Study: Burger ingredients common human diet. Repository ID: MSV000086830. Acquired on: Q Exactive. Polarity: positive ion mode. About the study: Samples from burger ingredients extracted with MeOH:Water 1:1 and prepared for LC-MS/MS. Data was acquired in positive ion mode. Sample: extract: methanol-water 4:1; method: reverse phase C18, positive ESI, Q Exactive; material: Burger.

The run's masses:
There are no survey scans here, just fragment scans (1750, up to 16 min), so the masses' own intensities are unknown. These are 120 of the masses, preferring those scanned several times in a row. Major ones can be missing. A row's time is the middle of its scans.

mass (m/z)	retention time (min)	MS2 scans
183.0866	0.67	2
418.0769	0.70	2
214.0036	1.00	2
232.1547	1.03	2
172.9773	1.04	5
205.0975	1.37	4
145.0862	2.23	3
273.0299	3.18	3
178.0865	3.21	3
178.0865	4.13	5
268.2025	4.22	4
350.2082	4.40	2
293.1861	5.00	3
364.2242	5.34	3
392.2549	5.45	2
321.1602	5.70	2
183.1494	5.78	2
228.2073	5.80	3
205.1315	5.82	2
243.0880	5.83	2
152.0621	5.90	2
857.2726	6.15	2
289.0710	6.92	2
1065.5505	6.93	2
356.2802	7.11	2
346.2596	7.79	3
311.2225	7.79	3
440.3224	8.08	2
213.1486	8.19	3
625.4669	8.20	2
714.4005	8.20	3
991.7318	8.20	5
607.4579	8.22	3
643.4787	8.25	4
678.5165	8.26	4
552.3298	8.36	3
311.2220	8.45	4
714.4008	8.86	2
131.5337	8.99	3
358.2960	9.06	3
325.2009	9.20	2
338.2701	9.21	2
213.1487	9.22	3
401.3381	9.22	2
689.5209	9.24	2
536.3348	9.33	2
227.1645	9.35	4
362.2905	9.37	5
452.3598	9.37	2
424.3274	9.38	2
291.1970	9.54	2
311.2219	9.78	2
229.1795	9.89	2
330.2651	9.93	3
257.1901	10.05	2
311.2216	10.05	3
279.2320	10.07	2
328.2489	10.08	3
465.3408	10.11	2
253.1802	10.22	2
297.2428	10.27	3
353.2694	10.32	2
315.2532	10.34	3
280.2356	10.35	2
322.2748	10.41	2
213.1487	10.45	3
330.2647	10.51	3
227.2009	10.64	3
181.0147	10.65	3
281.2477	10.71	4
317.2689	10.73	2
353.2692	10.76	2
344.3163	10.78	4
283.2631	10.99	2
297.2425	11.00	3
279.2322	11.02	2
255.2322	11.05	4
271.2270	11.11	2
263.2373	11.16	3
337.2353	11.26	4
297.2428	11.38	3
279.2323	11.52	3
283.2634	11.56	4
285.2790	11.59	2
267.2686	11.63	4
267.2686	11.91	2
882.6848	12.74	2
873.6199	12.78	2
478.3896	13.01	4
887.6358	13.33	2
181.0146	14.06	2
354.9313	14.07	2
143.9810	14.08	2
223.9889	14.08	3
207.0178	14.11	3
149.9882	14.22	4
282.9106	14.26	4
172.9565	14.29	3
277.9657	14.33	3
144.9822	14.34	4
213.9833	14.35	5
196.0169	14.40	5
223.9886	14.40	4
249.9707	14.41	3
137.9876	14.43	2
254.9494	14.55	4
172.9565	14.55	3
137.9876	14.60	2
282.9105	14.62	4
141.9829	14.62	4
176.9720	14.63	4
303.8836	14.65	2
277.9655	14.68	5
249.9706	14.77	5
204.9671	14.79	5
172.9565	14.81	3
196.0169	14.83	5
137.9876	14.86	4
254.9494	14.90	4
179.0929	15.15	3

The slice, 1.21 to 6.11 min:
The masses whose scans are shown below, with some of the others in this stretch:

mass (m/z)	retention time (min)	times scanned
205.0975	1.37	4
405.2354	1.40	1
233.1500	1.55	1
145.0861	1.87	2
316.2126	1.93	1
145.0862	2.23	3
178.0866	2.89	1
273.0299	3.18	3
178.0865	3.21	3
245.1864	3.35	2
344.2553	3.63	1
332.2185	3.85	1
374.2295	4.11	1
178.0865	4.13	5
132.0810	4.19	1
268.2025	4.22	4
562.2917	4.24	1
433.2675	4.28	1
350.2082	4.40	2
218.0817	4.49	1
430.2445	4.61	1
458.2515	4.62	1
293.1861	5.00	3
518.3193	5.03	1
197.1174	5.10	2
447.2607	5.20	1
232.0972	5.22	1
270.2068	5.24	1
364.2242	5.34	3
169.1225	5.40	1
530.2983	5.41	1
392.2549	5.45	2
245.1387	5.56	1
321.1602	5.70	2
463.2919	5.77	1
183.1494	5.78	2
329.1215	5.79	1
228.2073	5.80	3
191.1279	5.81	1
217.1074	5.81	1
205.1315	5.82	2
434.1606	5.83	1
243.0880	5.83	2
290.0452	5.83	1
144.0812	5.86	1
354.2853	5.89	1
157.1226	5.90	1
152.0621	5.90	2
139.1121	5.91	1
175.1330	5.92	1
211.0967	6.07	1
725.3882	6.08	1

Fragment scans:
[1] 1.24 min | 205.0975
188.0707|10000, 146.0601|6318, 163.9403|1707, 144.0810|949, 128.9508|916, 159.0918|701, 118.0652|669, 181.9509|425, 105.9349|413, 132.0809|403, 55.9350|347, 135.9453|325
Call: Neutral formula C11H12N2O2 ([M+H]+); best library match Tryptophan, SMILES NC(Cc1c[nH]c2ccccc12)C(=O)O. The spectrum does not separate it from O=C(O)CNCc1c[nH]c2ccccc12. Compound class: Organoheterocyclic compounds > Indoles and derivatives.
Fragment ions:
118.0652 = C8H8N+ (C3H5NO2 lost)
132.0809 = C9H10N+ (C2H3NO2 lost)
144.0810 = C10H10N+ (CH3NO2 lost)
146.0601 = C9H8NO+ (C2H5NO lost)
159.0918 = C10H11N2+ (CH2O2 lost)
188.0707 = C11H10NO2+ (NH3 lost)

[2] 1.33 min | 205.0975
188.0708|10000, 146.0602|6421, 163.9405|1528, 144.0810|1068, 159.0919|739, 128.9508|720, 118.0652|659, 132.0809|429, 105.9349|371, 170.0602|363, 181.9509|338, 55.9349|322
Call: [M+H]+ of Tryptophan (C11H12N2O2); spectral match. NC(Cc1c[nH]c2ccccc12)C(=O)O Ambiguous: O=C(O)CNCc1c[nH]c2ccccc12 fits too. Compound class: Organoheterocyclic compounds > Indoles and derivatives.
Fragment ions:
118.0652 = C8H8N+ (C3H5NO2 lost)
132.0809 = C9H10N+ (C2H3NO2 lost)
144.0810 = C10H10N+ (CH3NO2 lost)
146.0602 = C9H8NO+ (C2H5NO lost)
159.0919 = C10H11N2+ (CH2O2 lost)
170.0602 = C11H8NO+ (H2O + NH3 lost)
188.0708 = C11H10NO2+ (NH3 lost)

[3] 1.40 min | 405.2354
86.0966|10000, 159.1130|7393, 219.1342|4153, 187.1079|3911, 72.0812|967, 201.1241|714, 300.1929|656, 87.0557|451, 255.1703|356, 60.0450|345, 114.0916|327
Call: Likely formula C17H32N4O7 ([M+H]+, ion C17H33N4O7+). Class: Polypeptides.
Fragment ions:
72.0812 = C4H10N+
86.0966 = C5H12N+
87.0557 = C3H7N2O+
159.1130 = C7H15N2O2+
187.1079 = C8H15N2O3+
201.1241 = C9H17N2O3+
219.1342 = C9H19N2O4+ (C8H14N2O3 lost)
300.1929 = C14H26N3O4+ (C3H7NO3 lost)
Possible structures for C17H32N4O7 [M+H]+ (probability):
CC(C)CC(NC(=O)C(NC(=O)C(N)CO)C(C)C)C(=O)NC(CO)C(=O)O (44%)
CCC(C)C(NC(=O)C(NC(=O)C(N)CO)C(C)C)C(=O)NC(CO)C(=O)O (in silico) (4%)
something else (52%)

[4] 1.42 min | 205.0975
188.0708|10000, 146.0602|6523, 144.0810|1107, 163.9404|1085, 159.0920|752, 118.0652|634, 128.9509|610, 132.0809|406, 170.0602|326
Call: Level 2: Tryptophan | C11H12N2O2 | [M+H]+ | NC(Cc1c[nH]c2ccccc12)C(=O)O Could also be O=C(O)CNCc1c[nH]c2ccccc12. (Organoheterocyclic compounds > Indoles and derivatives).
Fragment ions:
118.0652 = C8H8N+ (C3H5NO2 lost)
132.0809 = C9H10N+ (C2H3NO2 lost)
144.0810 = C10H10N+ (CH3NO2 lost)
146.0602 = C9H8NO+ (C2H5NO lost)
159.0920 = C10H11N2+ (CH2O2 lost)
170.0602 = C11H8NO+ (H2O + NH3 lost)
188.0708 = C11H10NO2+ (NH3 lost)

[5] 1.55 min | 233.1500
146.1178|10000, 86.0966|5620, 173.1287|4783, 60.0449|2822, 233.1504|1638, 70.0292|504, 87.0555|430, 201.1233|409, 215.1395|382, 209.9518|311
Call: Likely formula C10H20N2O4 ([M+H]+, ion C10H21N2O4+). Class: Carboxylic acids and derivatives.
Fragment ions:
60.0449 = C2H6NO+ (C8H15NO3 lost)
70.0292 = C3H4NO+ (C7H17NO3 lost)
86.0966 = C5H12N+ (C5H9NO4 lost)
87.0555 = C3H7N2O+ (C7H14O3 lost)
146.1178 = C7H16NO2+ (C3H5NO2 lost)
173.1287 = C8H17N2O2+ (C2H4O2 lost)
201.1233 = C9H17N2O3+ (CH4O lost)
233.1504 = C10H21N2O4+ precursor
Possible structures for C10H20N2O4 [M+H]+ (probability):
CCC(C)C(NC(=O)C(N)CO)C(=O)OC (in silico) (12%)
something else (88%)

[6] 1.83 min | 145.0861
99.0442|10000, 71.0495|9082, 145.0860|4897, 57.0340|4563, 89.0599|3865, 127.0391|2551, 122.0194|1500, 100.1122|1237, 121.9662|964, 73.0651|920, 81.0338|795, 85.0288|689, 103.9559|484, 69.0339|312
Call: The ion is C7H13O3+.
Fragment ions:
57.0340 = C3H5O+ (C4H8O2 lost)
71.0495 = C4H7O+ (C3H6O2 lost)
73.0651 = C4H9O+ (C3H4O2 lost)
81.0338 = C5H5O+
85.0288 = C4H5O2+ (C3H8O lost)
89.0599 = C4H9O2+ (C3H4O lost)
99.0442 = C5H7O2+ (C2H6O lost)
145.0860 = C7H13O3+ precursor

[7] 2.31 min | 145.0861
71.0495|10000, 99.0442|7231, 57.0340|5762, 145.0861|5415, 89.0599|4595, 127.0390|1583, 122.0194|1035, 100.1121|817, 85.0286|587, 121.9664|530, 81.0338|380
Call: The ion is C7H13O3+.
Fragment ions:
57.0340 = C3H5O+ (C4H8O2 lost)
71.0495 = C4H7O+ (C3H6O2 lost)
85.0286 = C4H5O2+ (C3H8O lost)
89.0599 = C4H9O2+ (C3H4O lost)
99.0442 = C5H7O2+ (C2H6O lost)
145.0861 = C7H13O3+ precursor

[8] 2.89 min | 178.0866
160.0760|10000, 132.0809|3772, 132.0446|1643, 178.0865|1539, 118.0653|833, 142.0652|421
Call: Likely formula C10H11NO2 ([M+H]+, ion C10H12NO2+).
Fragment ions:
118.0653 = C8H8N+ (C2H4O2 lost)
132.0446 = C8H6NO+ (C2H6O lost)
132.0809 = C9H10N+ (CH2O2 lost)
142.0652 = C10H8N+ (2 H2O lost)
160.0760 = C10H10NO+ (H2O lost)
178.0865 = C10H12NO2+ precursor
Possible structures for C10H11NO2 [M+H]+ (probability):
3-(2-hydroxyethyl)-1,3-dihydroindol-2-one, O=C1Nc2ccccc2C1CCO (9%)
3-hydroxy-1,3,4,5-tetrahydro-1-benzazepin-2-one, O=C1Nc2ccccc2CCC1O (8%)
3a-Hydroxyfuroindoline, OC12CCOC1Nc1ccccc12 (4%)
CC1c2ccccc2NC(=O)C1O (in silico) (3%)
something else (76%)

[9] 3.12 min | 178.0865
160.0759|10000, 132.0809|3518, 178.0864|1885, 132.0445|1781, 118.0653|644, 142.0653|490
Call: Likely formula C10H11NO2 ([M+H]+, ion C10H12NO2+).
Fragment ions:
118.0653 = C8H8N+ (C2H4O2 lost)
132.0445 = C8H6NO+ (C2H6O lost)
132.0809 = C9H10N+ (CH2O2 lost)
142.0653 = C10H8N+ (2 H2O lost)
160.0759 = C10H10NO+ (H2O lost)
178.0864 = C10H12NO2+ precursor
Possible structures for C10H11NO2 [M+H]+ (probability):
3-(2-hydroxyethyl)-1,3-dihydroindol-2-one, O=C1Nc2ccccc2C1CCO (9%)
3-hydroxy-1,3,4,5-tetrahydro-1-benzazepin-2-one, O=C1Nc2ccccc2CCC1O (8%)
3a-Hydroxyfuroindoline, OC12CCOC1Nc1ccccc12 (4%)
CC1c2ccccc2NC(=O)C1O (in silico) (3%)
something else (76%)

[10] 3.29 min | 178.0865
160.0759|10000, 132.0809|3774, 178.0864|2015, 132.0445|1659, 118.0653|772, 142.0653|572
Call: Likely formula C10H11NO2 ([M+H]+, ion C10H12NO2+).
Fragment ions:
118.0653 = C8H8N+ (C2H4O2 lost)
132.0445 = C8H6NO+ (C2H6O lost)
132.0809 = C9H10N+ (CH2O2 lost)
142.0653 = C10H8N+ (2 H2O lost)
160.0759 = C10H10NO+ (H2O lost)
178.0864 = C10H12NO2+ precursor
Possible structures for C10H11NO2 [M+H]+ (probability):
3-(2-hydroxyethyl)-1,3-dihydroindol-2-one, O=C1Nc2ccccc2C1CCO (9%)
3-hydroxy-1,3,4,5-tetrahydro-1-benzazepin-2-one, O=C1Nc2ccccc2CCC1O (8%)
3a-Hydroxyfuroindoline, OC12CCOC1Nc1ccccc12 (4%)
CC1c2ccccc2NC(=O)C1O (in silico) (3%)
something else (76%)

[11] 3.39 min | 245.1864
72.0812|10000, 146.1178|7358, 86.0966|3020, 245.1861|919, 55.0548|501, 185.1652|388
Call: Likely formula C12H24N2O3 ([M+H]+, ion C12H25N2O3+). Class: Carboxylic acids and derivatives.
Fragment ions:
55.0548 = C4H7+ (C8H18N2O3 lost)
72.0812 = C4H10N+ (C8H15NO3 lost)
86.0966 = C5H12N+ (C7H13NO3 lost)
146.1178 = C7H16NO2+ (C5H9NO lost)
245.1861 = C12H25N2O3+ precursor

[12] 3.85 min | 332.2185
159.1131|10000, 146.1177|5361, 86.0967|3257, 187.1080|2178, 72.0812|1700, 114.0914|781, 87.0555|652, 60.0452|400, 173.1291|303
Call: Likely formula C15H29N3O5 ([M+H]+, ion C15H30N3O5+).
Fragment ions:
60.0452 = C2H6NO+
72.0812 = C4H10N+
86.0967 = C5H12N+
87.0555 = C3H7N2O+
114.0914 = C6H12NO+
146.1177 = C7H16NO2+ (C8H14N2O3 lost)
159.1131 = C7H15N2O2+ (C8H15NO3 lost)
187.1080 = C8H15N2O3+ (C7H15NO2 lost)

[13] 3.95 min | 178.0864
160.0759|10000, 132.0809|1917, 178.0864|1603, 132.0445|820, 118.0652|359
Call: Likely formula C10H11NO2 ([M+H]+, ion C10H12NO2+).
Fragment ions:
132.0445 = C8H6NO+ (C2H6O lost)
132.0809 = C9H10N+ (CH2O2 lost)
160.0759 = C10H10NO+ (H2O lost)
178.0864 = C10H12NO2+ precursor
Possible structures for C10H11NO2 [M+H]+ (probability):
3-(2-hydroxyethyl)-1,3-dihydroindol-2-one, O=C1Nc2ccccc2C1CCO (9%)
3-hydroxy-1,3,4,5-tetrahydro-1-benzazepin-2-one, O=C1Nc2ccccc2CCC1O (8%)
3a-Hydroxyfuroindoline, OC12CCOC1Nc1ccccc12 (4%)
CC1c2ccccc2NC(=O)C1O (in silico) (3%)
something else (76%)

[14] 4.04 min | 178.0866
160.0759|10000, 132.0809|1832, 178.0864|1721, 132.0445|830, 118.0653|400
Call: Likely formula C10H11NO2 ([M+H]+, ion C10H12NO2+).
Fragment ions:
118.0653 = C8H8N+ (C2H4O2 lost)
132.0445 = C8H6NO+ (C2H6O lost)
132.0809 = C9H10N+ (CH2O2 lost)
160.0759 = C10H10NO+ (H2O lost)
178.0864 = C10H12NO2+ precursor
Possible structures for C10H11NO2 [M+H]+ (probability):
3-(2-hydroxyethyl)-1,3-dihydroindol-2-one, O=C1Nc2ccccc2C1CCO (9%)
3-hydroxy-1,3,4,5-tetrahydro-1-benzazepin-2-one, O=C1Nc2ccccc2CCC1O (8%)
3a-Hydroxyfuroindoline, OC12CCOC1Nc1ccccc12 (4%)
CC1c2ccccc2NC(=O)C1O (in silico) (3%)
something else (76%)

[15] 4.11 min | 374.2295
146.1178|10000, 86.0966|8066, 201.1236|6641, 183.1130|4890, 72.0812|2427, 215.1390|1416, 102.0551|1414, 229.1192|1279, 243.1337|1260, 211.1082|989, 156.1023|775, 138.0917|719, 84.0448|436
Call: Likely formula C17H31N3O6 ([M+H]+, ion C17H32N3O6+). Class: Polypeptides.
Fragment ions:
72.0812 = C4H10N+
84.0448 = C4H6NO+
86.0966 = C5H12N+
102.0551 = C4H8NO2+
138.0917 = C8H12NO+
146.1178 = C7H16NO2+
156.1023 = C8H14NO2+
183.1130 = C9H15N2O2+ (C8H17NO4 lost)
201.1236 = C9H17N2O3+ (C8H15NO3 lost)
211.1082 = C10H15N2O3+ (C7H17NO3 lost)
215.1390 = C10H19N2O3+ (C7H13NO3 lost)
229.1192 = C10H17N2O4+ (C7H15NO2 lost)
243.1337 = C11H19N2O4+ (C6H13NO2 lost)

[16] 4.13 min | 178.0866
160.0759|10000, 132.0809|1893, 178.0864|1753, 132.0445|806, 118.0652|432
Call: Likely formula C10H11NO2 ([M+H]+, ion C10H12NO2+).
Fragment ions:
118.0652 = C8H8N+ (C2H4O2 lost)
132.0445 = C8H6NO+ (C2H6O lost)
132.0809 = C9H10N+ (CH2O2 lost)
160.0759 = C10H10NO+ (H2O lost)
178.0864 = C10H12NO2+ precursor
Possible structures for C10H11NO2 [M+H]+ (probability):
3-(2-hydroxyethyl)-1,3-dihydroindol-2-one, O=C1Nc2ccccc2C1CCO (9%)
3-hydroxy-1,3,4,5-tetrahydro-1-benzazepin-2-one, O=C1Nc2ccccc2CCC1O (8%)
3a-Hydroxyfuroindoline, OC12CCOC1Nc1ccccc12 (4%)
CC1c2ccccc2NC(=O)C1O (in silico) (3%)
something else (76%)

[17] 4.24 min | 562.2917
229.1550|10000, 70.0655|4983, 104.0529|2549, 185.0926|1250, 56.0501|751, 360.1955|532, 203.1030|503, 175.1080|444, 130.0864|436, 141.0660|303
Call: Likely formula C24H43N5O8S ([M+H]+, ion C24H44N5O8S+).
Fragment ions:
56.0501 = C3H6N+
70.0655 = C4H8N+
104.0529 = C4H10NS+
130.0864 = C6H12NO2+
175.1080 = C7H15N2O3+
185.0926 = C8H13N2O3+
203.1030 = C8H15N2O4+
229.1550 = C11H21N2O3+
360.1955 = C16H30N3O4S+
Possible structures for C24H43N5O8S [M+H]+ (probability):
CSCCC(NC(=O)C(NC(=O)C(N)C(C)O)C(C)O)C(=O)N1CCCC1C(=O)NC(CC(C)C)C(=O)O (in silico) (7%)
CCC(C)C(NC(=O)C1CCCN1C(=O)C(CCSC)NC(=O)C(NC(=O)C(N)C(C)O)C(C)O)C(=O)O (in silico) (5%)
something else (88%)

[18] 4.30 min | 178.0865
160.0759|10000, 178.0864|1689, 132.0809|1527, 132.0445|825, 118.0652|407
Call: Likely formula C10H11NO2 ([M+H]+, ion C10H12NO2+).
Fragment ions:
118.0652 = C8H8N+ (C2H4O2 lost)
132.0445 = C8H6NO+ (C2H6O lost)
132.0809 = C9H10N+ (CH2O2 lost)
160.0759 = C10H10NO+ (H2O lost)
178.0864 = C10H12NO2+ precursor
Possible structures for C10H11NO2 [M+H]+ (probability):
3-(2-hydroxyethyl)-1,3-dihydroindol-2-one, O=C1Nc2ccccc2C1CCO (9%)
3-hydroxy-1,3,4,5-tetrahydro-1-benzazepin-2-one, O=C1Nc2ccccc2CCC1O (8%)
3a-Hydroxyfuroindoline, OC12CCOC1Nc1ccccc12 (4%)
CC1c2ccccc2NC(=O)C1O (in silico) (3%)
something else (76%)

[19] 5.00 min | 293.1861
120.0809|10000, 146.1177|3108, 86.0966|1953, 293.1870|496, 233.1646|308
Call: Likely formula C16H24N2O3 ([M+H]+, ion C16H25N2O3+). Class: Carboxylic acids and derivatives.
Fragment ions:
86.0966 = C5H12N+
120.0809 = C8H10N+ (C8H15NO3 lost)
146.1177 = C7H16NO2+ (C9H9NO lost)
293.1870 = C16H25N2O3+ precursor
Possible structures for C16H24N2O3 [M+H]+ (probability):
COC(=O)C(CC(C)C)NC(=O)C(N)Cc1ccccc1 (46%)
COC(=O)C(Cc1ccccc1)NC(=O)C(N)CC(C)C (7%)
CCC(C)C(NC(=O)C(N)Cc1ccccc1)C(=O)OC (in silico) (3%)
something else (44%)

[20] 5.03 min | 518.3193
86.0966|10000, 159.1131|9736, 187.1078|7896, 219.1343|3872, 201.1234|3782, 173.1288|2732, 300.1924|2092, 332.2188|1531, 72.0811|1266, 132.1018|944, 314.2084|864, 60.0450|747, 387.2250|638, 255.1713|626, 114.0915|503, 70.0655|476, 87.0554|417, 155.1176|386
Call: Likely formula C23H43N5O8 ([M+H]+, ion C23H44N5O8+).
Fragment ions:
60.0450 = C2H6NO+
70.0655 = C4H8N+
72.0811 = C4H10N+
86.0966 = C5H12N+
87.0554 = C3H7N2O+
114.0915 = C6H12NO+
132.1018 = C6H14NO2+
159.1131 = C7H15N2O2+
173.1288 = C8H17N2O2+
187.1078 = C8H15N2O3+
201.1234 = C9H17N2O3+
219.1343 = C9H19N2O4+
255.1713 = C13H23N2O3+
300.1924 = C14H26N3O4+
314.2084 = C15H28N3O4+
332.2188 = C15H30N3O5+ (C8H14N2O3 lost)
387.2250 = C17H31N4O6+ (C6H13NO2 lost)

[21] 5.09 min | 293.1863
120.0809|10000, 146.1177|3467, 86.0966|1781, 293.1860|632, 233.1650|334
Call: Likely formula C16H24N2O3 ([M+H]+, ion C16H25N2O3+). Class: Carboxylic acids and derivatives.
Fragment ions:
86.0966 = C5H12N+
120.0809 = C8H10N+ (C8H15NO3 lost)
146.1177 = C7H16NO2+ (C9H9NO lost)
293.1860 = C16H25N2O3+ precursor
Possible structures for C16H24N2O3 [M+H]+ (probability):
COC(=O)C(CC(C)C)NC(=O)C(N)Cc1ccccc1 (46%)
COC(=O)C(Cc1ccccc1)NC(=O)C(N)CC(C)C (7%)
CCC(C)C(NC(=O)C(N)Cc1ccccc1)C(=O)OC (in silico) (3%)
something else (44%)

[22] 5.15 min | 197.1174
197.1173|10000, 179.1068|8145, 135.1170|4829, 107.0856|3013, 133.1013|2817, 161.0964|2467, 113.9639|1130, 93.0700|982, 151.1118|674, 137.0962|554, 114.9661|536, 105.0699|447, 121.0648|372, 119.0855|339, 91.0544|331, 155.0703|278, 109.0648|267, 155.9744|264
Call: [M+H]+ of Loliolide (C11H16O3); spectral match. CC1(C)CC(O)CC2(C)OC(=O)C=C12. (Organoheterocyclic compounds > Benzofurans).
Fragment ions:
91.0544 = C7H7+ (C4H10O3 lost)
93.0700 = C7H9+ (C4H8O3 lost)
105.0699 = C8H9+ (C3H8O3 lost)
107.0856 = C8H11+ (C3H6O3 lost)
109.0648 = C7H9O+ (C4H8O2 lost)
119.0855 = C9H11+ (C2H6O3 lost)
121.0648 = C8H9O+ (C3H8O2 lost)
133.1013 = C10H13+ (CH2O2 + H2O lost)
135.1170 = C10H15+ (CH2O3 lost)
137.0962 = C9H13O+ (C2H4O2 lost)
151.1118 = C10H15O+ (CH2O2 lost)
161.0964 = C11H13O+ (2 H2O lost)
179.1068 = C11H15O2+ (H2O lost)
197.1173 = C11H17O3+ precursor

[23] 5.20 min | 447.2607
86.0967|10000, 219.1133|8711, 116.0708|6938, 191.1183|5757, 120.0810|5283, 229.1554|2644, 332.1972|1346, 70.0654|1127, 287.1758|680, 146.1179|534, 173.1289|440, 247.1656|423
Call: Likely formula C23H34N4O5 ([M+H]+, ion C23H35N4O5+). Class: Polypeptides.
Fragment ions:
70.0654 = C4H8N+
86.0967 = C5H12N+
116.0708 = C5H10NO2+
120.0810 = C8H10N+
146.1179 = C7H16NO2+
173.1289 = C8H17N2O2+
191.1183 = C11H15N2O+
219.1133 = C12H15N2O2+
229.1554 = C11H21N2O3+
247.1656 = C11H23N2O4+
287.1758 = C17H23N2O2+ (C6H12N2O3 lost)
332.1972 = C18H26N3O3+ (C5H9NO2 lost)

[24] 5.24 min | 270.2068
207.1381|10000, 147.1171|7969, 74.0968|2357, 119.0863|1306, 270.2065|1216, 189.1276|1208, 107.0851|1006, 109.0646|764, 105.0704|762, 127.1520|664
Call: The ion is C15H28NO3+.
Fragment ions:
105.0704 = C8H9+
107.0851 = C8H11+ (C7H17NO3 lost)
109.0646 = C7H9O+ (C8H19NO2 lost)
119.0863 = C9H11+
147.1171 = C11H15+
189.1276 = C13H17O+
207.1381 = C13H19O2+
270.2065 = C15H28NO3+ precursor

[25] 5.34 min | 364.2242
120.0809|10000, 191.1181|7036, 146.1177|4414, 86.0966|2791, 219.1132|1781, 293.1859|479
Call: Likely formula C19H29N3O4 ([M+H]+, ion C19H30N3O4+). Class: Polypeptides.
Fragment ions:
86.0966 = C5H12N+
120.0809 = C8H10N+
146.1177 = C7H16NO2+
191.1181 = C11H15N2O+ (C8H15NO3 lost)
219.1132 = C12H15N2O2+ (C7H15NO2 lost)
293.1859 = C16H25N2O3+ (C3H5NO lost)
Possible structures for C19H29N3O4 [M+H]+ (probability):
COC(=O)C(CC(C)C)NC(=O)C(Cc1ccccc1)NC(=O)C(C)N (in silico) (14%)
something else (86%)

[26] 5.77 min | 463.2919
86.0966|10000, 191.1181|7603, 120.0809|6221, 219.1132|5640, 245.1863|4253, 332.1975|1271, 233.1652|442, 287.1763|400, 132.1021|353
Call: Likely formula C24H38N4O5 ([M+H]+, ion C24H39N4O5+). Class: Polypeptides.
Fragment ions:
86.0966 = C5H12N+
120.0809 = C8H10N+
191.1181 = C11H15N2O+
219.1132 = C12H15N2O2+
233.1652 = C14H21N2O+
245.1863 = C12H25N2O3+
287.1763 = C17H23N2O2+ (C7H16N2O3 lost)
332.1975 = C18H26N3O3+ (C6H13NO2 lost)
Possible structures for C24H38N4O5 [M+H]+ (probability):
CC(C)CC(NC(=O)C(CC(C)C)NC(=O)C(Cc1ccccc1)NC(=O)C(C)N)C(=O)O (in silico) (14%)
CCC(C)C(NC(=O)C(CC(C)C)NC(=O)C(Cc1ccccc1)NC(=O)C(C)N)C(=O)O (in silico) (4%)
something else (82%)

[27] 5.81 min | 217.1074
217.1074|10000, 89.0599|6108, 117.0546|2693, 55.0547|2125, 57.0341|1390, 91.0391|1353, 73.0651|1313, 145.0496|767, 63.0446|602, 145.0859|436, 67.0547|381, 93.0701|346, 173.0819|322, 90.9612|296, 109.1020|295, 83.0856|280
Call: Formula only (level 4): ion C10H17O5+; adduct uncertain.
Fragment ions:
55.0547 = C4H7+ (C6H10O5 lost)
57.0341 = C3H5O+ (C7H12O4 lost)
63.0446 = C2H7O2+ (C8H10O3 lost)
67.0547 = C5H7+ (C5H10O5 lost)
73.0651 = C4H9O+ (C6H8O4 lost)
83.0856 = C6H11+ (C4H6O5 lost)
89.0599 = C4H9O2+ (C6H8O3 lost)
91.0391 = C3H7O3+ (C7H10O2 lost)
93.0701 = C7H9+ (C3H8O5 lost)
109.1020 = C8H13+ (C2H4O5 lost)
117.0546 = C5H9O3+ (C5H8O2 lost)
145.0496 = C6H9O4+ (C4H8O lost)
145.0859 = C7H13O3+ (C3H4O2 lost)
173.0819 = C8H13O4+ (C2H4O lost)
217.1074 = C10H17O5+ precursor

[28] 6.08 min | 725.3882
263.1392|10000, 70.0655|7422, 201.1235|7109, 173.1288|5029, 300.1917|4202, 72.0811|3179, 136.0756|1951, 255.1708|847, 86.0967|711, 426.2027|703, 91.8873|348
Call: Likely formula C37H52N6O9 ([M+H]+, ion C37H53N6O9+). Class: Carboxylic acids and derivatives.
Fragment ions:
70.0655 = C4H8N+
72.0811 = C4H10N+
86.0967 = C5H12N+
136.0756 = C8H10NO+
173.1288 = C8H17N2O2+
201.1235 = C9H17N2O3+
255.1708 = C13H23N2O3+
263.1392 = C14H19N2O3+
300.1917 = C14H26N3O4+
426.2027 = C23H28N3O5+
Possible structures for C37H52N6O9 [M+H]+ (probability):
CC(C)CC(NC(=O)C(N)CO)C(=O)NC(C(=O)NC(Cc1ccc(O)cc1)C(=O)N1CCCC1C(=O)NC(Cc1ccccc1)C(=O)O)C(C)C (in silico) (17%)
CCC(C)C(NC(=O)C(N)CO)C(=O)NC(C(=O)NC(Cc1ccc(O)cc1)C(=O)N1CCCC1C(=O)NC(Cc1ccccc1)C(=O)O)C(C)C (in silico) (5%)
something else (78%)

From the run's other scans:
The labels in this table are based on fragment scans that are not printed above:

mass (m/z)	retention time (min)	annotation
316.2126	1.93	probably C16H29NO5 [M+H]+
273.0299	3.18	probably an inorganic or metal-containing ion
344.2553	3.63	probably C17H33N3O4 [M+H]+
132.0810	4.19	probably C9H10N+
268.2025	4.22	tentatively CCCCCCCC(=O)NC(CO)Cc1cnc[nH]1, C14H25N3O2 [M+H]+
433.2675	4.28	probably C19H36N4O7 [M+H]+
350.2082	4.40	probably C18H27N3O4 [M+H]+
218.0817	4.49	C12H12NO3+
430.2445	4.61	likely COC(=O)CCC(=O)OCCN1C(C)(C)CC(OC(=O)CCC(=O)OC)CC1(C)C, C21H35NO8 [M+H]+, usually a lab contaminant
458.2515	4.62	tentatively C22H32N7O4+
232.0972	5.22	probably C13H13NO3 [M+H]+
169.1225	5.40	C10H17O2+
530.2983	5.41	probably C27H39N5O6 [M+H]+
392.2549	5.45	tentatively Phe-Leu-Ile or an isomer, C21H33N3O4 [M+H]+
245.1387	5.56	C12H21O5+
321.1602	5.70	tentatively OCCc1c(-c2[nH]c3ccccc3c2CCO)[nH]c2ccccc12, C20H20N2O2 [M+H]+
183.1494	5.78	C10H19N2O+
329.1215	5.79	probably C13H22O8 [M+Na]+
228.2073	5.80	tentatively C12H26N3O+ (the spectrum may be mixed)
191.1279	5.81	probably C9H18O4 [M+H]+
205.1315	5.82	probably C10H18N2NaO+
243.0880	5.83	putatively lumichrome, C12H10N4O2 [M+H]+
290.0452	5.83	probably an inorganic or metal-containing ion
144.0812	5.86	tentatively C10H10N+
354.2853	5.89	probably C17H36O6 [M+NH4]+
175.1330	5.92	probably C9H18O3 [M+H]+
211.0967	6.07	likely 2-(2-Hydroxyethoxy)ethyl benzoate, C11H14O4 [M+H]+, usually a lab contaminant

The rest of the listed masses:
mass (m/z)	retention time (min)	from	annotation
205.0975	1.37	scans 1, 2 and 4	putatively Tryptophan or an isomer, C11H12N2O2 [M+H]+
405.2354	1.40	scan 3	probably C17H32N4O7 [M+H]+
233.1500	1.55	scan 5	probably C10H20N2O4 [M+H]+
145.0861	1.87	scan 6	C7H13O3+
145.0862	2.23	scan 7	C7H13O3+
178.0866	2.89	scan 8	probably C10H11NO2 [M+H]+
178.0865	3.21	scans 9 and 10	probably C10H11NO2 [M+H]+
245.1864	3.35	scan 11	probably C12H24N2O3 [M+H]+
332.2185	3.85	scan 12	probably C15H29N3O5 [M+H]+
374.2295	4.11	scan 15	probably C17H31N3O6 [M+H]+
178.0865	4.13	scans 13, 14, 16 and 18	probably C10H11NO2 [M+H]+
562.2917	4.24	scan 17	probably C24H43N5O8S [M+H]+
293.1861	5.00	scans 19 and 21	probably C16H24N2O3 [M+H]+
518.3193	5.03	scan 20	probably C23H43N5O8 [M+H]+
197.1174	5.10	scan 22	putatively Loliolide, C11H16O3 [M+H]+
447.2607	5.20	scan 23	probably C23H34N4O5 [M+H]+
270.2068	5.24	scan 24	C15H28NO3+
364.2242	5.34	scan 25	probably C19H29N3O4 [M+H]+
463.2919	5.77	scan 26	probably C24H38N4O5 [M+H]+
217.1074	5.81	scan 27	C10H17O5+
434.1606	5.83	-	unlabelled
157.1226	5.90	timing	probably [M+H-H2O]+ of the molecule that gives 175.1330 (C9H18O3)
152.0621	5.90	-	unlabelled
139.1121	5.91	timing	probably [M+H-2H2O]+ of the molecule that gives 175.1330 (C9H18O3)
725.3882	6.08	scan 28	probably C37H52N6O9 [M+H]+

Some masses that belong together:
- At 5.92 min, 3 masses probably come from one molecule, C9H18O3: 175.1330 [M+H]+, 157.1226 [M+H-H2O]+ and 139.1121 [M+H-2H2O]+.